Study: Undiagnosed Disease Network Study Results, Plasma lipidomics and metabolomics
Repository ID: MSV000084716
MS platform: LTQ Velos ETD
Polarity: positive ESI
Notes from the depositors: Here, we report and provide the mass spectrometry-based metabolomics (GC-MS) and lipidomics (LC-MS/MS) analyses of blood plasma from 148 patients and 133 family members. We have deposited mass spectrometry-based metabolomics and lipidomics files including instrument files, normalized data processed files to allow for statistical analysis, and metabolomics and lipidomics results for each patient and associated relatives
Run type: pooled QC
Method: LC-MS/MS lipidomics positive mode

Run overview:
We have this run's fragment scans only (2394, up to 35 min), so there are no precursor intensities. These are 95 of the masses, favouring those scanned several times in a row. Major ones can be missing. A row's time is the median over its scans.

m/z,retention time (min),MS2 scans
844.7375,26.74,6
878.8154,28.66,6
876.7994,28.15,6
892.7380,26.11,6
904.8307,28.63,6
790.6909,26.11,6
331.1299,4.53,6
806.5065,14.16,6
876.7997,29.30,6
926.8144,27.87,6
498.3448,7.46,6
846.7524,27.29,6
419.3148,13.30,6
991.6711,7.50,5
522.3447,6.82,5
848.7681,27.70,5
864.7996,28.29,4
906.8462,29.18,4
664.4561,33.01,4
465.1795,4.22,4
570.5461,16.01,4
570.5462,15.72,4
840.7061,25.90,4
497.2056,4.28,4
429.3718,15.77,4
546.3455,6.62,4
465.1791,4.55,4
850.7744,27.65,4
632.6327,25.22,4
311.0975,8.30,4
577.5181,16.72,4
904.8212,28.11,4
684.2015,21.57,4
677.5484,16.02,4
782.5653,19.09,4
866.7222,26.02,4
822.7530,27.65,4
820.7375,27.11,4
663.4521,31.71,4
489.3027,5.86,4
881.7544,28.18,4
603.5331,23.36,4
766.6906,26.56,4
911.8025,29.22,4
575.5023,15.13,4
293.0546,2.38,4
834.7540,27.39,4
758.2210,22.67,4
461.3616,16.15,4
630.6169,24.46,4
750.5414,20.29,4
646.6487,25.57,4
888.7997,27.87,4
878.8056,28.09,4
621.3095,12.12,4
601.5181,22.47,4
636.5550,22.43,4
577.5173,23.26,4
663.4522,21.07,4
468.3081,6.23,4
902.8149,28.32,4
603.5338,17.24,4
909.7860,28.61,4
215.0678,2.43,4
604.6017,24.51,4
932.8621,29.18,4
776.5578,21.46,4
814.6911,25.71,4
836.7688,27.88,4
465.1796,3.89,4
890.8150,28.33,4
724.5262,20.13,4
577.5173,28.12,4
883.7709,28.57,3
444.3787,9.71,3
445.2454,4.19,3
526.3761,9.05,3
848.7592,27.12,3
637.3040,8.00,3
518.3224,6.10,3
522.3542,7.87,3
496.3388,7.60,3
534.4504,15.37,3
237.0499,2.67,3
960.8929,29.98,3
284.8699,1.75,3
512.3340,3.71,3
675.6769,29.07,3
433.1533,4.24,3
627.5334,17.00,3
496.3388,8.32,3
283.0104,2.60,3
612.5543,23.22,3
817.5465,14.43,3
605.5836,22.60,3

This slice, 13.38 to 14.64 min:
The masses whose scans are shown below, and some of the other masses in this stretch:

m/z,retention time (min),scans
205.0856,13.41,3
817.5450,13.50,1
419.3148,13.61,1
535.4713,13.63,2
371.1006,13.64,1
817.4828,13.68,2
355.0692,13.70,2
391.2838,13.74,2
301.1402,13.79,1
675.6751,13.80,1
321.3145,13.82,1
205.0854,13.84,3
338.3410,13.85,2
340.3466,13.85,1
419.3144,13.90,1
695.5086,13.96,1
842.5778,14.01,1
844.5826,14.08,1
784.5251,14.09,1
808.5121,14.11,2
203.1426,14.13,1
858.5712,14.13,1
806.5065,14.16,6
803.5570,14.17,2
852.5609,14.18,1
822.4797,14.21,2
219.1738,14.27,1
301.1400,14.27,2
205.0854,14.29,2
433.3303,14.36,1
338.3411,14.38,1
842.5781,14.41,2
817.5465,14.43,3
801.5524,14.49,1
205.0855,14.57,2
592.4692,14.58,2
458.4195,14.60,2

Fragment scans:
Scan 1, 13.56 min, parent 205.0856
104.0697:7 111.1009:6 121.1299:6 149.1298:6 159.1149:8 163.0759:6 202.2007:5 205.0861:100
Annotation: Best ion formula, uncertain: C12H13O3+. This scan alone may not settle the call.

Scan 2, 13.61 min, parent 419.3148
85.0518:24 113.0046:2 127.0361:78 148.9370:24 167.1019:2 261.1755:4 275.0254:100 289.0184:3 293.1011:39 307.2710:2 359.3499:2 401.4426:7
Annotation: Ion formula C26H43O4+; adduct and structure open. This scan alone may not settle the call. Some main peaks are unassigned, so the spectrum may be mixed.

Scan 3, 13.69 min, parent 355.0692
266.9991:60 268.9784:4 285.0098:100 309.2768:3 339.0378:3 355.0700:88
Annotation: Likely siloxane background ion. (p = 0.95)

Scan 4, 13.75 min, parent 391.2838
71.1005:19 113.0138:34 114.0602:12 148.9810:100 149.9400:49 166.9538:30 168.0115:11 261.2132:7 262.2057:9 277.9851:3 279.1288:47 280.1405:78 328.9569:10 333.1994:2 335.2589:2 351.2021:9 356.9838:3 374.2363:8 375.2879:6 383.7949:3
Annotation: Best ion formula, uncertain: C24H39O4+. This scan alone may not settle the call. Some main peaks are unassigned, so the spectrum may be mixed.

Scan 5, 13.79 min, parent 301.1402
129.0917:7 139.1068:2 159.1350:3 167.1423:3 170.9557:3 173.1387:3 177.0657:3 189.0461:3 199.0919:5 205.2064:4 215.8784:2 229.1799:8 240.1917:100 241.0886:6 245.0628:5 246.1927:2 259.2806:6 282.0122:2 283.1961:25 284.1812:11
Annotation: Best ion formula, uncertain: C16H22NaO4+. This scan alone may not settle the call.

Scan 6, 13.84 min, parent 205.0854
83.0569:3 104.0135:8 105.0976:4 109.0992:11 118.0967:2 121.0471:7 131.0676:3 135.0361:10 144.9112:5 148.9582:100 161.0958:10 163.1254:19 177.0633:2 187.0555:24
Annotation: Ion formula C12H13O3+; adduct and structure open. This scan alone may not settle the call. Some main peaks are unassigned, so the spectrum may be mixed.

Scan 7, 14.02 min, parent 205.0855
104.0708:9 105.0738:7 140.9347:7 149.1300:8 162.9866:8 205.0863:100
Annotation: Best ion formula, uncertain: C12H13O3+. This scan alone may not settle the call.

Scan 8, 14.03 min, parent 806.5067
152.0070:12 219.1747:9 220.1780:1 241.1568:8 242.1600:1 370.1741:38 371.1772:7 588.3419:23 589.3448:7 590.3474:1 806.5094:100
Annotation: [M+Na]+ of C48H69N3O6; a weak lead is CC(C)Cc1cc(Cn2c(=O)n(Cc3cc(CC(C)C)c(O)c(C(C)(C)C)c3)c(=O)n(Cc3cc(CC(C)C)c(O)c(C(C)(C)C)c3)c2=O)cc(C(C)(C)C)c1O or something close to it. (p = 0.50).
Fragment ions:
- 152.0070 C3H3N3NaO3+
- 219.1747 C15H23O+
- 241.1568 C15H22NaO+
- 370.1741 C18H25N3NaO4+
- 806.5094 C48H69N3NaO6+ (precursor)

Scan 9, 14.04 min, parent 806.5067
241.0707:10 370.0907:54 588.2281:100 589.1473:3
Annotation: Best ion formula, uncertain: C48H69N3NaO6+. This scan alone may not settle the call.

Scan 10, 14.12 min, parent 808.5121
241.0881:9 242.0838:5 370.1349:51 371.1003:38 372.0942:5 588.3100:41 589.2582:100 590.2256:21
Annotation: Best ion formula, uncertain: C48H69N3NaO6+. What was isolated is the M+2 isotope of that ion. (p = 0.71)

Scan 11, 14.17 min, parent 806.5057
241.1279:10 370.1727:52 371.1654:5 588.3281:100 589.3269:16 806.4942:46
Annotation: C48H69N3NaO6+; most likely C48H69N3O6 as [M+Na]+. No structure assigned. This scan alone may not settle the call. (p = 0.75).
Fragment ions:
- 370.1727 C18H25N3NaO4+
- 371.1654 C25H23O3+
- 588.3281 C34H47NNaO6+

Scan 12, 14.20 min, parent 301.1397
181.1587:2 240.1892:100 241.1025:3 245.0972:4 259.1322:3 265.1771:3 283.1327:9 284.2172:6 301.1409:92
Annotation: Ion formula C16H22NaO4+; adduct and structure open. This ion alone may not settle the call.

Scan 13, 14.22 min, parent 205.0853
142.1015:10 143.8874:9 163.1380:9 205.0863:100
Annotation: Best ion formula, uncertain: C12H13O3+. This scan alone may not settle the call.

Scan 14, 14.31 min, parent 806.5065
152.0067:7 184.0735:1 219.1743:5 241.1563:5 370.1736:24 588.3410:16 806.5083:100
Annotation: [M+Na]+ of C48H69N3O6; a weak lead is CC(C)Cc1cc(Cn2c(=O)n(Cc3cc(CC(C)C)c(O)c(C(C)(C)C)c3)c(=O)n(Cc3cc(CC(C)C)c(O)c(C(C)(C)C)c3)c2=O)cc(C(C)(C)C)c1O or something close to it. (p = 0.51). Class: Benzene and substituted derivatives.
Fragment ions:
- 152.0067 C3H3N3NaO3+
- 219.1743 C15H23O+
- 241.1563 C15H22NaO+
- 370.1736 C18H25N3NaO4+
- 806.5083 C48H69N3NaO6+ (precursor)

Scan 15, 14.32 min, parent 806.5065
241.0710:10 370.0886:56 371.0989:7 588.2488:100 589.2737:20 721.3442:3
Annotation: Best ion formula, uncertain: C48H69N3NaO6+. This scan alone may not settle the call. Some main peaks are unassigned, so the spectrum may be mixed.

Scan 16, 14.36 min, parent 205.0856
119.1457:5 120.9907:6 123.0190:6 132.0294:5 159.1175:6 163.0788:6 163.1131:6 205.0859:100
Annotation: Best ion formula, uncertain: C12H13O3+. This scan alone may not settle the call.

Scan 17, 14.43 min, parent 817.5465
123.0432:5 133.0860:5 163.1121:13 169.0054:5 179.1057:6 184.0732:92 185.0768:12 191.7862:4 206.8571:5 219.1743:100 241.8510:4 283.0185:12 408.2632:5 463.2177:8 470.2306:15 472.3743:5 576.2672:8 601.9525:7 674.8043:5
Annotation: By mass alone: 163.1121 C11H15O+, 133.0860 C6H13O3+.

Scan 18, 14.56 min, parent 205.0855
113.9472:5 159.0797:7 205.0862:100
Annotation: Best ion formula, uncertain: C12H13O3+. This scan alone may not settle the call. (p = 0.88).
Fragment ions:
- 159.0797 C11H11O+
- 205.0862 C12H13O3+ (precursor)
Candidates for C12H12O3 [M+H]+, with the chance of each:
- 1-(3,5-diacetylphenyl)ethanone, CC(=O)c1cc(C(C)=O)cc(C(C)=O)c1 (0.27)
- 1-(6-methoxy-2-methyl-1-benzofuran-3-yl)ethanone, COc1ccc2c(C(C)=O)c(C)oc2c1 (0.08)
- 5-ethyl-5,6-dihydrocyclopenta[f][1,3]benzodioxol-7-one, CCC1CC(=O)c2cc3c(cc21)OCO3 (0.03)
- something else (0.62)

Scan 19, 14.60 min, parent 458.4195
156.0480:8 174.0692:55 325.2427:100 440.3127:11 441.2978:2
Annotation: Ion formula C27H56NO4+; adduct and structure open. This scan alone may not settle the call. Some main peaks are unassigned, so the spectrum may be mixed.

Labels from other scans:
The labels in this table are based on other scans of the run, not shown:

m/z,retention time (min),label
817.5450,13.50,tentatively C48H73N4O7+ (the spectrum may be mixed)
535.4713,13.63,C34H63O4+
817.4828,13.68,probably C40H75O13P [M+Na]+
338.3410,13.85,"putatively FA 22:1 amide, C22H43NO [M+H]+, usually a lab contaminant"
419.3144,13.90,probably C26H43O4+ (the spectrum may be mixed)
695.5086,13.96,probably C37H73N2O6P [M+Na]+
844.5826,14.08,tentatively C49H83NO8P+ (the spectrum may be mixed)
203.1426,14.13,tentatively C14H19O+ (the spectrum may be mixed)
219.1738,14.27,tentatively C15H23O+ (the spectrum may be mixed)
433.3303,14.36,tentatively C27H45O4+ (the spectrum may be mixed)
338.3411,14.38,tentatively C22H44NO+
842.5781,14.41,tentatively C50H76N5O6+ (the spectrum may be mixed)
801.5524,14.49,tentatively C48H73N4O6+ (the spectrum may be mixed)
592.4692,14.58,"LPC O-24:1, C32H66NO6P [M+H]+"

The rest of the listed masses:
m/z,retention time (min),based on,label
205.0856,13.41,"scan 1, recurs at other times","tentatively C12H13O3+ (perhaps background, or a peak's tail)"
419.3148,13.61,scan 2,probably C26H43O4+ (the spectrum may be mixed)
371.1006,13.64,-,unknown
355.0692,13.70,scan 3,probably a siloxane background ion
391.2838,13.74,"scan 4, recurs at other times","tentatively C24H39O4+ (the spectrum may be mixed) (perhaps background, or a peak's tail)"
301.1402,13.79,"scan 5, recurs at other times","tentatively C16H22NaO4+ (perhaps background, or a peak's tail)"
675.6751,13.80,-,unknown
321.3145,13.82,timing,"probably [M+H-NH3]+ of the molecule that gives 338.3410 (putatively FA 22:1 amide), usually a lab contaminant"
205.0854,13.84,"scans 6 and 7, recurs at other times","probably C12H13O3+ (the spectrum may be mixed) (perhaps background, or a peak's tail)"
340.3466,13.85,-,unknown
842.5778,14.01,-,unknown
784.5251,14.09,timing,"probably [M+H]+ of the molecule that gives 806.5065 (C48H69N3O6), usually a lab contaminant"
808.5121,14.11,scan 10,perhaps an isotope peak of C48H69N3NaO6+
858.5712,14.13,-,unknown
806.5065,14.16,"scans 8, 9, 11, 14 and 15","tentatively CC(C)Cc1cc(Cn2c(=O)n(Cc3cc(CC(C)C)c(O)c(C(C)(C)C)c3)c(=O)n(Cc3cc(CC(C)C)c(O)c(C(C)(C)C)c3)c2=O)cc(C(C)(C)C)c1O or an isomer, C48H69N3O6 [M+Na]+, usually a lab contaminant"
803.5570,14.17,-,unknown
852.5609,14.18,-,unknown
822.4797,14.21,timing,"probably [M+K]+ of the molecule that gives 806.5065 (C48H69N3O6), usually a lab contaminant"
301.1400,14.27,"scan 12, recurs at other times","probably C16H22NaO4+ (perhaps background, or a peak's tail)"
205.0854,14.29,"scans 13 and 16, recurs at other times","tentatively C12H13O3+ (perhaps background, or a peak's tail)"
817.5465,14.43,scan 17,unknown
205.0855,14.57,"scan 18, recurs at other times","tentatively C12H13O3+ (perhaps background, or a peak's tail)"
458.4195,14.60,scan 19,probably C27H56NO4+ (the spectrum may be mixed)

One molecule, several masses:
- At 13.85 min, 2 masses probably come from one molecule, putatively FA 22:1 amide (C22H43NO), usually a lab contaminant: 338.3410 [M+H]+ and 321.3145 [M+H-NH3]+.
- At 14.16 min, 3 masses probably come from one molecule, tentatively CC(C)Cc1cc(Cn2c(=O)n(Cc3cc(CC(C)C)c(O)c(C(C)(C)C)c3)c(=O)n(Cc3cc(CC(C)C)c(O)c(C(C)(C)C)c3)c2=O)cc(C(C)(C)C)c1O or an isomer (C48H69N3O6), usually a lab contaminant: 806.5065 [M+Na]+, 784.5251 [M+H]+ and 822.4797 [M+K]+.